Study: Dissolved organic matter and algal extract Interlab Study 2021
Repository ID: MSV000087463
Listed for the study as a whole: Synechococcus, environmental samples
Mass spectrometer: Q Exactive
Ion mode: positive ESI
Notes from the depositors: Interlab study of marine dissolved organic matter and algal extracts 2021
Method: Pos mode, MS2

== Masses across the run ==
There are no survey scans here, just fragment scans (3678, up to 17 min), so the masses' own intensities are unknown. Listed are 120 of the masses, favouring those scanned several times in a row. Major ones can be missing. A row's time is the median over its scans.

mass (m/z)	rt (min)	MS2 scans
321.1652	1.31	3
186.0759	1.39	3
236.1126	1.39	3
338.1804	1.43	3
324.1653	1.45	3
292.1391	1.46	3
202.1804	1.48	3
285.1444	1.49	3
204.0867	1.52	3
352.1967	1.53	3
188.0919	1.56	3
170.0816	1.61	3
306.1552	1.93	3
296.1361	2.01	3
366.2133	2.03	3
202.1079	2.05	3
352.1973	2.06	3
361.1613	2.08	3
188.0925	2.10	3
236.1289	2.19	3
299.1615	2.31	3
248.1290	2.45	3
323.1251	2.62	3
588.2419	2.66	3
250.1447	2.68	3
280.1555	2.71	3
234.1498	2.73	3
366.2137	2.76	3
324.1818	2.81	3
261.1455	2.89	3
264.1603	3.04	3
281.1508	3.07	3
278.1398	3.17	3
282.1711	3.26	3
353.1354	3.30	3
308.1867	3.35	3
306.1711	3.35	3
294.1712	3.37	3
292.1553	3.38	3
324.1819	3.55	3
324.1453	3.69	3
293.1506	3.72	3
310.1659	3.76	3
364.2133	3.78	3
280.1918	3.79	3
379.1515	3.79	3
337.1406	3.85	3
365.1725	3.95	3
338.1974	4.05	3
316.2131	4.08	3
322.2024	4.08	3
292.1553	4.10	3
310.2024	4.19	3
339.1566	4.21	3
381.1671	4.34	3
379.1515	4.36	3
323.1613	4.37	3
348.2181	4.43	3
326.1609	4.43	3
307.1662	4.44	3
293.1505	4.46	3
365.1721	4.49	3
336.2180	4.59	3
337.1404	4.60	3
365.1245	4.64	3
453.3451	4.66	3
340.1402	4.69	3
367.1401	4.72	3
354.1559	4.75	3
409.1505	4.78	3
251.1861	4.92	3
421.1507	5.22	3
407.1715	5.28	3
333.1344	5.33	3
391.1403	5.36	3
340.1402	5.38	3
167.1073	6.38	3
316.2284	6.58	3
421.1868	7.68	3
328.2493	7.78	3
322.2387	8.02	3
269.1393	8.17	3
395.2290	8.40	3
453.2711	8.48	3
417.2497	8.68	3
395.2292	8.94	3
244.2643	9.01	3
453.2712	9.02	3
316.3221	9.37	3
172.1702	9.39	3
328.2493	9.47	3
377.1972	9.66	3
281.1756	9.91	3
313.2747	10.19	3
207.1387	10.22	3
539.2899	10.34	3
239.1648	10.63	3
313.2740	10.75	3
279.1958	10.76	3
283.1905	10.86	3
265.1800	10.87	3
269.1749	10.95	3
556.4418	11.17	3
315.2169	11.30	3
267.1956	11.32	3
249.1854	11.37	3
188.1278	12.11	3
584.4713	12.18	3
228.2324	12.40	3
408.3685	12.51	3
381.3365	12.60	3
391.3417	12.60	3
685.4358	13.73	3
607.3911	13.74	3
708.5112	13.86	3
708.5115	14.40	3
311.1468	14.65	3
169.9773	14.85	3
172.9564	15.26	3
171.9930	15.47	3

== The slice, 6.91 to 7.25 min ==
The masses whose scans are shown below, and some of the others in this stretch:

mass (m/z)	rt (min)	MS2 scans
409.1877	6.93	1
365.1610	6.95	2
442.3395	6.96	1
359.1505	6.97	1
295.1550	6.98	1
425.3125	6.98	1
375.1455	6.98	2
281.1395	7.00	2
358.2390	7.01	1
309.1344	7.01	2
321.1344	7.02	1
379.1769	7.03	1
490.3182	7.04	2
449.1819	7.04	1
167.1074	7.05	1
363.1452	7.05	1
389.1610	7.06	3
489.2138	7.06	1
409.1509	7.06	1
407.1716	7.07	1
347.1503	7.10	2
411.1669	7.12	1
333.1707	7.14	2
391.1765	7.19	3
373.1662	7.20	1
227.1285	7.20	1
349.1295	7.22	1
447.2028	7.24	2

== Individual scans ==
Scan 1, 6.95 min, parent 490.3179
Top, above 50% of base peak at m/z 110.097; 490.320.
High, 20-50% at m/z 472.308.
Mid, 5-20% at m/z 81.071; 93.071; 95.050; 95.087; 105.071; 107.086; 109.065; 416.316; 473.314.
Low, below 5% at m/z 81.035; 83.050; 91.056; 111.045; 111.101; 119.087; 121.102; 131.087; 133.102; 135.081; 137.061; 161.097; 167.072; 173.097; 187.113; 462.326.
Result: The ion is C28H44NO6+. Confidence 0.98.
Peak formulas, by exact mass: 490.320 = precursor; 472.308 = C28H42NO5+ (H2O lost); 416.316 = C26H42NO3+ (C2H2O3 lost); 135.081 = C9H11O+; 110.097 = C7H12N+; 109.065 = C7H9O+; 107.086 = C8H11+; 105.071 = C8H9+; 95.087 = C7H11+; 95.050 = C6H7O+; 93.071 = C7H9+; 91.056 = C7H7+; 81.071 = C6H9+; 81.035 = C5H5O+

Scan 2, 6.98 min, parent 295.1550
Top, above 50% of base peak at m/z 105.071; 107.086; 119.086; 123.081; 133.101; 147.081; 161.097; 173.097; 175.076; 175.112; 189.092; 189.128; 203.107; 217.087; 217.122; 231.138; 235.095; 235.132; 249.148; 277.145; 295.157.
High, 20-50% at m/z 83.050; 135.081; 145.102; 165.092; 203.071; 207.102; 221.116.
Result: Ion C16H23O5+, likely [M+H]+ of C16H22O5; structure open. Confidence 0.85.
Peak formulas, by exact mass: 295.157 = precursor; 277.145 = C16H21O4+ (H2O lost); 249.148 = C15H21O3+ (CH2O2 lost); 231.138 = C15H19O2+ (CH2O2 + H2O lost); 217.122 = C14H17O2+ (C2H6O3 lost); 217.087 = C13H13O3+; 207.102 = C12H15O3+ (C4H8O2 lost); 203.107 = C13H15O2+ (C3H8O3 lost); 189.128 = C13H17O+; 189.092 = C12H13O2+; 175.112 = C12H15O+; 175.076 = C11H11O2+; 173.097 = C12H13O+; 165.092 = C10H13O2+; 161.097 = C11H13O+; 147.081 = C10H11O+; 145.102 = C11H13+; 135.081 = C9H11O+; 119.086 = C9H11+; 107.086 = C8H11+; 105.071 = C8H9+; 83.050 = C5H7O+

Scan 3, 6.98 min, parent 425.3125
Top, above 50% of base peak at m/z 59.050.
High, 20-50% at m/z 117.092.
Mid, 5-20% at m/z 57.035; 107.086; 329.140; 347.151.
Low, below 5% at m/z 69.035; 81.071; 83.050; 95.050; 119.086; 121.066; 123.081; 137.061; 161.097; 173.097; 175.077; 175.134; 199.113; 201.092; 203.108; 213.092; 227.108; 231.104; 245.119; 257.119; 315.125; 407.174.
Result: Best structure, with high confidence: PPG (7), CC(O)COC(C)COC(C)COC(C)COC(C)COC(C)COC(C)CO (C21H44O8, [M+H]+). Confidence 0.91. Class: Organooxygen compounds.
Peak formulas, by exact mass: 203.108 = C13H15O2+; 199.113 = C14H15O+; 175.134 = C9H19O3+; 175.077 = C11H11O2+; 173.097 = C12H13O+; 119.086 = C9H11+; 117.092 = C6H13O2+; 107.086 = C8H11+; 95.050 = C6H7O+; 83.050 = C5H7O+; 81.071 = C6H9+; 59.050 = C3H7O+; 57.035 = C3H5O+
Candidates for C21H44O8 [M+H]+, with the chance of each: PPG (7), CC(O)COC(C)COC(C)COC(C)COC(C)COC(C)COC(C)CO (0.91); something else (0.09)

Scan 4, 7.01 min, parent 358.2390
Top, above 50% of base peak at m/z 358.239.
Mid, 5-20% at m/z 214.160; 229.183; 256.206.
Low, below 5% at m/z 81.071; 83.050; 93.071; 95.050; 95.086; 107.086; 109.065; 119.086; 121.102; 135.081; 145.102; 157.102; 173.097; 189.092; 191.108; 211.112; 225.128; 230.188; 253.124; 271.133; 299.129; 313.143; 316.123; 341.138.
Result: Ion C22H32NO3+, likely [M+H]+ of C22H31NO3; structure open. Confidence 0.84.
Peak formulas, by exact mass: 358.239 = precursor; 271.133 = C17H19O3+ (C5H13N lost); 256.206 = C18H26N+; 229.183 = C16H23N+•; 225.128 = C16H17O+; 214.160 = C15H20N+; 211.112 = C15H15O+; 191.108 = C12H15O2+; 189.092 = C12H13O2+; 173.097 = C12H13O+; 157.102 = C12H13+; 145.102 = C11H13+; 135.081 = C9H11O+; 119.086 = C9H11+; 109.065 = C7H9O+; 107.086 = C8H11+; 95.086 = C7H11+; 95.050 = C6H7O+; 93.071 = C7H9+; 83.050 = C5H7O+; 81.071 = C6H9+

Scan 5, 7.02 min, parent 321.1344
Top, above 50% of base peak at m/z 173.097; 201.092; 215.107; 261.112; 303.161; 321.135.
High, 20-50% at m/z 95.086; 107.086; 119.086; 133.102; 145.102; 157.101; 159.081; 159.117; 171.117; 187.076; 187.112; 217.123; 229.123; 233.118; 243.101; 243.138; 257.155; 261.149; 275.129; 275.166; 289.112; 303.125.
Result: Ion C17H21O6+, likely [M+H]+ of C17H20O6; structure open. Confidence 0.76.
Peak formulas, by exact mass: 321.135 = precursor; 303.125 = C17H19O5+ (H2O lost); 275.129 = C16H19O4+ (CH2O2 lost); 261.112 = C15H17O4+ (C2H4O2 lost); 243.138 = C16H19O2+ (CH2O4 lost); 243.101 = C15H15O3+ (C2H6O3 lost); 233.118 = C14H17O3+ (C3H4O3 lost); 229.123 = C15H17O2+ (C2H4O4 lost); 217.123 = C14H17O2+; 215.107 = C14H15O2+; 201.092 = C13H13O2+; 187.112 = C13H15O+; 187.076 = C12H11O2+; 173.097 = C12H13O+; 171.117 = C13H15+; 159.117 = C12H15+; 159.081 = C11H11O+; 157.101 = C12H13+; 145.102 = C11H13+; 119.086 = C9H11+; 107.086 = C8H11+; 95.086 = C7H11+

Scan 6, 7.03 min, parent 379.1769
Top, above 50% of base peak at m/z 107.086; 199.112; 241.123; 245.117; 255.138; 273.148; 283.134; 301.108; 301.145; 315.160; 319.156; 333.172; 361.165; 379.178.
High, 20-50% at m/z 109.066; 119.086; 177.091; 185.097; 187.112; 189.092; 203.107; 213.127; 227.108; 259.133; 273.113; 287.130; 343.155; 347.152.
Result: Ion C20H27O7+, likely [M+H]+ of C20H26O7; structure open. Confidence 0.83.
Peak formulas, by exact mass: 379.178 = precursor; 361.165 = C20H25O6+ (H2O lost); 347.152 = C19H23O6+ (CH4O lost); 343.155 = C20H23O5+ (2 H2O lost); 333.172 = C19H25O5+ (CH2O2 lost); 319.156 = C18H23O5+ (C2H4O2 lost); 315.160 = C19H23O4+ (CH2O2 + H2O lost); 301.145 = C18H21O4+ (C2H6O3 lost); 301.108 = C17H17O5+; 287.130 = C17H19O4+ (C3H8O3 lost); 283.134 = C18H19O3+; 273.113 = C16H17O4+; 259.133 = C16H19O3+; 255.138 = C17H19O2+; 245.117 = C15H17O3+; 241.123 = C16H17O2+; 227.108 = C15H15O2+; 213.127 = C15H17O+; 203.107 = C13H15O2+; 199.112 = C14H15O+; 189.092 = C12H13O2+; 187.112 = C13H15O+; 185.097 = C13H13O+; 177.091 = C11H13O2+; 119.086 = C9H11+; 109.066 = C7H9O+; 107.086 = C8H11+
Candidates for C20H26O7 [M+H]+, with the chance of each: COC(=O)CC1OC(=O)C=C2C3(C)CCCC(C)(C(C)=O)C3C(O)C3OC213 (0.07); Triptriolide, CC(C)C1(O)C(O)C2OC23C2(C)CCC4=C(COC4=O)C2CC2OC23C1O (0.04); something else (0.89)

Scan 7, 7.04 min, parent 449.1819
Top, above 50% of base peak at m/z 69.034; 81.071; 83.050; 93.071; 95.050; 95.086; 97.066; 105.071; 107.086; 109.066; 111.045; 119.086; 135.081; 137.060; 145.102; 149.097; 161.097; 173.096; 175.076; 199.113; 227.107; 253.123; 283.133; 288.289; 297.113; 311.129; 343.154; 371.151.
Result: The ion is C23H29O9+. Confidence 0.98.
Peak formulas, by exact mass: 371.151 = C21H23O6+ (C2H6O3 lost); 343.154 = C20H23O5+; 311.129 = C19H19O4+; 297.113 = C18H17O4+; 283.133 = C18H19O3+; 253.123 = C17H17O2+; 227.107 = C15H15O2+; 199.113 = C14H15O+; 175.076 = C11H11O2+; 173.096 = C12H13O+; 161.097 = C11H13O+; 149.097 = C10H13O+; 145.102 = C11H13+; 137.060 = C8H9O2+; 135.081 = C9H11O+; 119.086 = C9H11+; 111.045 = C6H7O2+; 109.066 = C7H9O+; 107.086 = C8H11+; 105.071 = C8H9+; 97.066 = C6H9O+; 95.086 = C7H11+; 95.050 = C6H7O+; 93.071 = C7H9+; 83.050 = C5H7O+; 81.071 = C6H9+; 69.034 = C4H5O+

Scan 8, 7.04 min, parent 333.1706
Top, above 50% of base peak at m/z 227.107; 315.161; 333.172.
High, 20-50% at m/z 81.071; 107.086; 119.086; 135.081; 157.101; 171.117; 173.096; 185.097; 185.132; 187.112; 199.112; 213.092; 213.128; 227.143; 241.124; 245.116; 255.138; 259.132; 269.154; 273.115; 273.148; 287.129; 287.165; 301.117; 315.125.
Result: The ion is C19H25O5+. Confidence 1.00.
Peak formulas, by exact mass: 333.172 = precursor; 315.161 = C19H23O4+ (H2O lost); 287.165 = C18H23O3+ (CH2O2 lost); 287.129 = C17H19O4+ (C2H6O lost); 273.148 = C17H21O3+ (C2H4O2 lost); 273.115 = C16H17O4+ (C3H8O lost); 269.154 = C18H21O2+ (CH2O2 + H2O lost); 259.132 = C16H19O3+ (C3H6O2 lost); 255.138 = C17H19O2+ (C2H6O3 lost); 241.124 = C16H17O2+ (C3H8O3 lost); 227.143 = C16H19O+; 227.107 = C15H15O2+; 213.128 = C15H17O+; 213.092 = C14H13O2+; 199.112 = C14H15O+; 187.112 = C13H15O+; 185.132 = C14H17+; 185.097 = C13H13O+; 173.096 = C12H13O+; 171.117 = C13H15+; 157.101 = C12H13+; 135.081 = C9H11O+; 119.086 = C9H11+; 107.086 = C8H11+; 81.071 = C6H9+

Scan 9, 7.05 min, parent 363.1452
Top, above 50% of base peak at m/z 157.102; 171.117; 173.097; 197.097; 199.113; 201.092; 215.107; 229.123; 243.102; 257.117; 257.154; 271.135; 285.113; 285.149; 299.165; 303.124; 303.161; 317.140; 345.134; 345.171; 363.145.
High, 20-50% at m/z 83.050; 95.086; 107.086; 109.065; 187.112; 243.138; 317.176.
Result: Ion C19H23O7+, likely [M+H]+ of C19H22O7; structure open. Confidence 0.85.
Peak formulas, by exact mass: 363.145 = precursor; 345.134 = C19H21O6+ (H2O lost); 317.140 = C18H21O5+ (CH2O2 lost); 303.124 = C17H19O5+ (C2H4O2 lost); 285.149 = C18H21O3+ (CH2O4 lost); 285.113 = C17H17O4+ (C2H6O3 lost); 271.135 = C17H19O3+ (C2H4O4 lost); 257.154 = C17H21O2+; 257.117 = C16H17O3+; 243.138 = C16H19O2+; 243.102 = C15H15O3+; 229.123 = C15H17O2+; 215.107 = C14H15O2+; 201.092 = C13H13O2+; 199.113 = C14H15O+; 197.097 = C14H13O+; 187.112 = C13H15O+; 173.097 = C12H13O+; 171.117 = C13H15+; 157.102 = C12H13+; 109.065 = C7H9O+; 107.086 = C8H11+; 95.086 = C7H11+; 83.050 = C5H7O+
Candidates for C19H22O7 [M+H]+, with the chance of each: Nagilactone C, CC(C)c1oc(=O)cc2c1C(O)C1OC(=O)C3(C)C(O)C4OC4C2(C)C13 (0.14); CC1C(=O)OC2CC34C5OC(=O)C3(OC3OC(=O)C(C)C34C(C)C5C)C21 (0.04); something else (0.82)

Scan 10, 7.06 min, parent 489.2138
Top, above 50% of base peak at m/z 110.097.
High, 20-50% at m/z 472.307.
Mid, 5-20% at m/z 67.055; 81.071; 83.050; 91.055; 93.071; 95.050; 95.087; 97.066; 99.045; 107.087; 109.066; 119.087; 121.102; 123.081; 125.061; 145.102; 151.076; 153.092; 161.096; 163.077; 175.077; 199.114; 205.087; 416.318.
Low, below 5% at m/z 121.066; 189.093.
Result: Best ion formula, uncertain: C26H33O9+. The call may need more than this one scan. Some main peaks are unassigned, so the spectrum may be mixed.

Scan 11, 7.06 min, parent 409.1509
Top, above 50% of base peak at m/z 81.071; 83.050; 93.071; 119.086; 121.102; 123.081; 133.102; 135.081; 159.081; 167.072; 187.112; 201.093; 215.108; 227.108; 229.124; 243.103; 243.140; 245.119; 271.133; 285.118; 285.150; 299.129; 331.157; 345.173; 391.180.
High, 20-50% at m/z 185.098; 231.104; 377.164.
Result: Best ion formula, uncertain: C20H25O9+. Confidence 0.57.
Peak formulas, by exact mass: 331.157 = C19H23O5+ (CH2O4 lost); 299.129 = C18H19O4+; 285.150 = C18H21O3+; 271.133 = C17H19O3+; 245.119 = C15H17O3+; 243.140 = C16H19O2+; 243.103 = C15H15O3+; 231.104 = C14H15O3+; 229.124 = C15H17O2+; 227.108 = C15H15O2+; 215.108 = C14H15O2+; 201.093 = C13H13O2+; 187.112 = C13H15O+; 185.098 = C13H13O+; 167.072 = C9H11O3+; 159.081 = C11H11O+; 135.081 = C9H11O+; 119.086 = C9H11+; 93.071 = C7H9+; 83.050 = C5H7O+; 81.071 = C6H9+

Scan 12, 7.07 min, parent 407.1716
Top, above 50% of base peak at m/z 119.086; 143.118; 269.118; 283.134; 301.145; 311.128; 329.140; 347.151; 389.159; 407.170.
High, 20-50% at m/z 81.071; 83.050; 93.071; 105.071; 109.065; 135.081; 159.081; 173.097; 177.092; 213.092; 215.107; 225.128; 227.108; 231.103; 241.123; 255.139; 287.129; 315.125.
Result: Ion C21H27O8+, likely [M+H]+ of C21H26O8; structure open. Confidence 0.91.
Peak formulas, by exact mass: 407.170 = precursor; 389.159 = C21H25O7+ (H2O lost); 347.151 = C19H23O6+ (C2H4O2 lost); 329.140 = C19H21O5+ (C2H6O3 lost); 315.125 = C18H19O5+ (C3H8O3 lost); 311.128 = C19H19O4+; 301.145 = C18H21O4+; 287.129 = C17H19O4+; 283.134 = C18H19O3+; 269.118 = C17H17O3+; 255.139 = C17H19O2+; 241.123 = C16H17O2+; 231.103 = C14H15O3+; 227.108 = C15H15O2+; 225.128 = C16H17O+; 215.107 = C14H15O2+; 213.092 = C14H13O2+; 177.092 = C11H13O2+; 173.097 = C12H13O+; 159.081 = C11H11O+; 135.081 = C9H11O+; 119.086 = C9H11+; 109.065 = C7H9O+; 105.071 = C8H9+; 93.071 = C7H9+; 83.050 = C5H7O+; 81.071 = C6H9+

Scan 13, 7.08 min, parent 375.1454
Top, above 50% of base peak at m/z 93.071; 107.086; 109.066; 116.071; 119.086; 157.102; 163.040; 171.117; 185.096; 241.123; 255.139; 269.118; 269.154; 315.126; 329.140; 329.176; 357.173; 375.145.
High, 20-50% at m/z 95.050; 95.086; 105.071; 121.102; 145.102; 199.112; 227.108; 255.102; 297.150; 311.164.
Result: Ion C20H23O7+, likely [M+H]+ of C20H22O7; structure open. Confidence 0.75.
Peak formulas, by exact mass: 375.145 = precursor; 329.140 = C19H21O5+ (CH2O2 lost); 315.126 = C18H19O5+ (C2H4O2 lost); 297.150 = C19H21O3+ (CH2O4 lost); 269.154 = C18H21O2+; 269.118 = C17H17O3+; 255.139 = C17H19O2+; 255.102 = C16H15O3+; 241.123 = C16H17O2+; 227.108 = C15H15O2+; 199.112 = C14H15O+; 185.096 = C13H13O+; 171.117 = C13H15+; 163.040 = C9H7O3+; 157.102 = C12H13+; 145.102 = C11H13+; 119.086 = C9H11+; 109.066 = C7H9O+; 107.086 = C8H11+; 105.071 = C8H9+; 95.086 = C7H11+; 95.050 = C6H7O+; 93.071 = C7H9+
Candidates for C20H22O7 [M+H]+, with the chance of each: Saudin, CC1C(=O)OC23CCC4(C)C(=O)OCC45OC(c4ccoc4)(CC1C25C)O3 (0.38); something else (0.62)

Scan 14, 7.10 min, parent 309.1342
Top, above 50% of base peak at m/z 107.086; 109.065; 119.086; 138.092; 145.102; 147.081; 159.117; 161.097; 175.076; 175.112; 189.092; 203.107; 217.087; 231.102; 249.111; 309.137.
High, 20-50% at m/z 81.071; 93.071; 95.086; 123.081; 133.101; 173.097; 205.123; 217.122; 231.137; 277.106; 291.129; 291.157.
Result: Ion C16H21O6+, likely [M+H]+ of C16H20O6; structure open. Confidence 0.91.
Peak formulas, by exact mass: 309.137 = precursor; 231.102 = C14H15O3+ (C2H6O3 lost); 217.122 = C14H17O2+ (C2H4O4 lost); 217.087 = C13H13O3+ (C3H8O3 lost); 205.123 = C13H17O2+; 203.107 = C13H15O2+; 189.092 = C12H13O2+; 175.112 = C12H15O+; 175.076 = C11H11O2+; 173.097 = C12H13O+; 161.097 = C11H13O+; 159.117 = C12H15+; 147.081 = C10H11O+; 145.102 = C11H13+; 119.086 = C9H11+; 109.065 = C7H9O+; 107.086 = C8H11+; 95.086 = C7H11+; 93.071 = C7H9+; 81.071 = C6H9+

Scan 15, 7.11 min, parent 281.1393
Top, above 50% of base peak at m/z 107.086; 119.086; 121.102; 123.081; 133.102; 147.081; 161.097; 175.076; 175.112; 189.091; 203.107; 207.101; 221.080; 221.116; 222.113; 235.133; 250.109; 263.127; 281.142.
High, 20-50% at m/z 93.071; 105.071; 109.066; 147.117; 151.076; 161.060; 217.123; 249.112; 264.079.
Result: Ion C15H21O5+, likely [M+H]+ of C15H20O5; structure open. This scan alone may not settle the call. Confidence 0.81.
Peak formulas, by exact mass: 281.142 = precursor; 263.127 = C15H19O4+ (H2O lost); 249.112 = C14H17O4+ (CH4O lost); 235.133 = C14H19O3+ (CH2O2 lost); 217.123 = C14H17O2+ (CH2O2 + H2O lost); 207.101 = C12H15O3+ (C3H6O2 lost); 203.107 = C13H15O2+ (C2H6O3 lost); 189.091 = C12H13O2+ (C3H8O3 lost); 175.112 = C12H15O+; 175.076 = C11H11O2+; 161.097 = C11H13O+; 161.060 = C10H9O2+; 151.076 = C9H11O2+; 147.117 = C11H15+; 147.081 = C10H11O+; 119.086 = C9H11+; 109.066 = C7H9O+; 107.086 = C8H11+; 105.071 = C8H9+; 93.071 = C7H9+

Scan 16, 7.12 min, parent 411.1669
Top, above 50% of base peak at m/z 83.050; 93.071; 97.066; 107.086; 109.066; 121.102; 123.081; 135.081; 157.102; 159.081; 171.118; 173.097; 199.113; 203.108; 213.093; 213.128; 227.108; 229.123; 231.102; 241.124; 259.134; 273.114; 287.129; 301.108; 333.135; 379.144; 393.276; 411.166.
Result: Ion C20H27O9+, likely [M+H]+ of C20H26O9; structure open. Confidence 0.86.
Peak formulas, by exact mass: 411.166 = precursor; 333.135 = C18H21O6+ (C2H6O3 lost); 301.108 = C17H17O5+; 287.129 = C17H19O4+; 273.114 = C16H17O4+; 259.134 = C16H19O3+; 241.124 = C16H17O2+; 231.102 = C14H15O3+; 229.123 = C15H17O2+; 227.108 = C15H15O2+; 213.128 = C15H17O+; 213.093 = C14H13O2+; 203.108 = C13H15O2+; 199.113 = C14H15O+; 173.097 = C12H13O+; 171.118 = C13H15+; 159.081 = C11H11O+; 157.102 = C12H13+; 135.081 = C9H11O+; 109.066 = C7H9O+; 107.086 = C8H11+; 97.066 = C6H9O+; 93.071 = C7H9+; 83.050 = C5H7O+

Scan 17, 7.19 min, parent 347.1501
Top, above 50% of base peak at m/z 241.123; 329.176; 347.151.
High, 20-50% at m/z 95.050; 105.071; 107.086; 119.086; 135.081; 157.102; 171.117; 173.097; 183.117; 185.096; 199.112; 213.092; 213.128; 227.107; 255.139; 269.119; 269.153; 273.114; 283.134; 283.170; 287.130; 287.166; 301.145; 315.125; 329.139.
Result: The ion is C19H23O6+. Confidence 1.00.
Peak formulas, by exact mass: 347.151 = precursor; 329.139 = C19H21O5+ (H2O lost); 315.125 = C18H19O5+ (CH4O lost); 301.145 = C18H21O4+ (CH2O2 lost); 287.130 = C17H19O4+ (C2H4O2 lost); 283.134 = C18H19O3+ (CH2O2 + H2O lost); 273.114 = C16H17O4+ (C3H6O2 lost); 269.153 = C18H21O2+ (CH2O4 lost); 269.119 = C17H17O3+ (C2H6O3 lost); 255.139 = C17H19O2+ (C2H4O4 lost); 241.123 = C16H17O2+; 227.107 = C15H15O2+; 213.128 = C15H17O+; 213.092 = C14H13O2+; 199.112 = C14H15O+; 185.096 = C13H13O+; 183.117 = C14H15+; 173.097 = C12H13O+; 171.117 = C13H15+; 157.102 = C12H13+; 135.081 = C9H11O+; 119.086 = C9H11+; 107.086 = C8H11+; 105.071 = C8H9+; 95.050 = C6H7O+

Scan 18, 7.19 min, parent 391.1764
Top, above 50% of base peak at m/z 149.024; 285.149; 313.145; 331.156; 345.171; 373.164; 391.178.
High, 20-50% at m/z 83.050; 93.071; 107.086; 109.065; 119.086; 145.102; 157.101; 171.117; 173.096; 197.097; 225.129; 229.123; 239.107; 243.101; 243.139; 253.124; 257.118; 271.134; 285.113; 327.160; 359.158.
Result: Ion C21H27O7+, likely [M+H]+ of C21H26O7; structure open. Confidence 0.71.
Peak formulas, by exact mass: 391.178 = precursor; 373.164 = C21H25O6+ (H2O lost); 345.171 = C20H25O5+ (CH2O2 lost); 331.156 = C19H23O5+ (C2H4O2 lost); 327.160 = C20H23O4+ (CH2O2 + H2O lost); 313.145 = C19H21O4+ (C2H6O3 lost); 285.149 = C18H21O3+; 285.113 = C17H17O4+; 271.134 = C17H19O3+; 257.118 = C16H17O3+; 253.124 = C17H17O2+; 243.139 = C16H19O2+; 243.101 = C15H15O3+; 239.107 = C16H15O2+; 229.123 = C15H17O2+; 225.129 = C16H17O+; 197.097 = C14H13O+; 173.096 = C12H13O+; 171.117 = C13H15+; 157.101 = C12H13+; 149.024 = C8H5O3+; 145.102 = C11H13+; 119.086 = C9H11+; 109.065 = C7H9O+; 107.086 = C8H11+; 93.071 = C7H9+; 83.050 = C5H7O+

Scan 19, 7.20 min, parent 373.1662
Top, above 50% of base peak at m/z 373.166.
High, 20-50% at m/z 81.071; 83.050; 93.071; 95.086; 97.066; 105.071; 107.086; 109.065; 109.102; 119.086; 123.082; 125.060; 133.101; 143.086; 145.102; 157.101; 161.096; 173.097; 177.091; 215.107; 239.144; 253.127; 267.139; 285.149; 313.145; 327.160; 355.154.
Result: The ion is C21H25O6+. Confidence 1.00.
Peak formulas, by exact mass: 373.166 = precursor; 355.154 = C21H23O5+ (H2O lost); 327.160 = C20H23O4+ (CH2O2 lost); 313.145 = C19H21O4+ (C2H4O2 lost); 285.149 = C18H21O3+ (C3H4O3 lost); 267.139 = C18H19O2+; 239.144 = C17H19O+; 215.107 = C14H15O2+; 177.091 = C11H13O2+; 173.097 = C12H13O+; 161.096 = C11H13O+; 157.101 = C12H13+; 145.102 = C11H13+; 143.086 = C11H11+; 125.060 = C7H9O2+; 119.086 = C9H11+; 109.102 = C8H13+; 109.065 = C7H9O+; 107.086 = C8H11+; 105.071 = C8H9+; 97.066 = C6H9O+; 95.086 = C7H11+; 93.071 = C7H9+; 83.050 = C5H7O+; 81.071 = C6H9+

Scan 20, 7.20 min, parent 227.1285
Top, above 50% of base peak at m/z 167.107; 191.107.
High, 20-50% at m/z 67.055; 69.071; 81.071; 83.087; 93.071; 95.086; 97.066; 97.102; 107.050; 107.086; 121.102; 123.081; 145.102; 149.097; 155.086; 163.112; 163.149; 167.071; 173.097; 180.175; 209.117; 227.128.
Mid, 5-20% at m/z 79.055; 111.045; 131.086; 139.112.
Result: Ion C12H19O4+, likely [M+H]+ of C12H18O4; structure open. Confidence 0.85.
Peak formulas, by exact mass: 227.128 = precursor; 209.117 = C12H17O3+ (H2O lost); 191.107 = C12H15O2+ (2 H2O lost); 173.097 = C12H13O+ (3 H2O lost); 167.107 = C10H15O2+ (C2H4O2 lost); 167.071 = C9H11O3+ (C3H8O lost); 163.112 = C11H15O+ (CH2O2 + H2O lost); 155.086 = C12H11+; 149.097 = C10H13O+ (C2H6O3 lost); 145.102 = C11H13+; 139.112 = C9H15O+ (C3H4O3 lost); 131.086 = C10H11+; 111.045 = C6H7O2+; 107.086 = C8H11+; 107.050 = C7H7O+; 97.102 = C7H13+; 97.066 = C6H9O+; 95.086 = C7H11+; 93.071 = C7H9+; 83.087 = C6H11+; 81.071 = C6H9+; 79.055 = C6H7+; 69.071 = C5H9+; 67.055 = C5H7+

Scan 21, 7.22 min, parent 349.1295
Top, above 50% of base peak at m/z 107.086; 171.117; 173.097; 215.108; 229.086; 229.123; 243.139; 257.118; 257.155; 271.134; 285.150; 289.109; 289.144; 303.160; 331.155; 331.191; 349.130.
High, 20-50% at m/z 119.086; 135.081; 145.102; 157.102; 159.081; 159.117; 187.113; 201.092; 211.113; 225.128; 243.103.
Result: Best ion formula, uncertain: C18H21O7+. Confidence 0.75.
Peak formulas, by exact mass: 349.130 = precursor; 289.109 = C16H17O5+ (C2H4O2 lost); 271.134 = C17H19O3+ (CH2O4 lost); 257.118 = C16H17O3+ (C2H4O4 lost); 243.139 = C16H19O2+; 243.103 = C15H15O3+; 229.123 = C15H17O2+; 229.086 = C14H13O3+; 225.128 = C16H17O+; 215.108 = C14H15O2+; 211.113 = C15H15O+; 201.092 = C13H13O2+; 187.113 = C13H15O+; 173.097 = C12H13O+; 171.117 = C13H15+; 159.117 = C12H15+; 159.081 = C11H11O+; 157.102 = C12H13+; 145.102 = C11H13+; 135.081 = C9H11O+; 119.086 = C9H11+; 107.086 = C8H11+

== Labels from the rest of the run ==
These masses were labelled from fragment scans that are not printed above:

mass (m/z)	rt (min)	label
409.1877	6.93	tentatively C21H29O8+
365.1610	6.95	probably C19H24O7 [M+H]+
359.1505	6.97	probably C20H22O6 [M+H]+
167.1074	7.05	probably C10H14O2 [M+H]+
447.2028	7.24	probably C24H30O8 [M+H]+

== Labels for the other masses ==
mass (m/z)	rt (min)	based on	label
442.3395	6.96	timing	probably [M+NH4]+ of the molecule that gives 425.3125 (PPG (7)), usually a lab contaminant
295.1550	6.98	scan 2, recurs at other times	probably C16H22O5 [M+H]+ (perhaps background, or a peak's tail)
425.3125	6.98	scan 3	PPG (7), C21H44O8 [M+H]+, usually a lab contaminant
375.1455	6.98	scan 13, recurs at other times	probably C20H22O7 [M+H]+ (perhaps background, or a peak's tail)
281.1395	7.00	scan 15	probably C15H20O5 [M+H]+
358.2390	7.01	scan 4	probably C22H31NO3 [M+H]+
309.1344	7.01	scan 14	probably C16H20O6 [M+H]+
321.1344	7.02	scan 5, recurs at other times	probably C17H20O6 [M+H]+ (perhaps background, or a peak's tail)
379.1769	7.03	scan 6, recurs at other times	probably C20H26O7 [M+H]+ (perhaps background, or a peak's tail)
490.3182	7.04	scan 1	C28H44NO6+
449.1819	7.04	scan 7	C23H29O9+
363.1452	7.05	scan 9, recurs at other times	probably C19H22O7 [M+H]+ (perhaps background, or a peak's tail)
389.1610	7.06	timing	probably [M+H-H2O]+ of the molecule that gives 407.1716 (C21H26O8)
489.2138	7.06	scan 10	tentatively C26H33O9+ (the spectrum may be mixed)
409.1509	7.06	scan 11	tentatively C20H25O9+
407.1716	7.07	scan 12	probably C21H26O8 [M+H]+
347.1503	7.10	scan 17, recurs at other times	C19H23O6+ (perhaps background, or a peak's tail)
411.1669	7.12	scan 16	probably C20H26O9 [M+H]+
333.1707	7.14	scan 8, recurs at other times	C19H25O5+ (perhaps background, or a peak's tail)
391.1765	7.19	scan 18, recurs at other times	probably C21H26O7 [M+H]+ (perhaps background, or a peak's tail)
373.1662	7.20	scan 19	C21H25O6+
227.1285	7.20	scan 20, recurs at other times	probably C12H18O4 [M+H]+ (perhaps background, or a peak's tail)
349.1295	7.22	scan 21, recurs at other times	tentatively C18H21O7+ (perhaps background, or a peak's tail)

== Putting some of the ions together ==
- At 6.98 min, 2 masses probably come from one molecule, PPG (7) (C21H44O8), usually a lab contaminant: 425.3125 [M+H]+ and 442.3395 [M+NH4]+.
- At 7.07 min, 2 masses probably come from one molecule, C21H26O8: 407.1716 [M+H]+ and 389.1610 [M+H-H2O]+.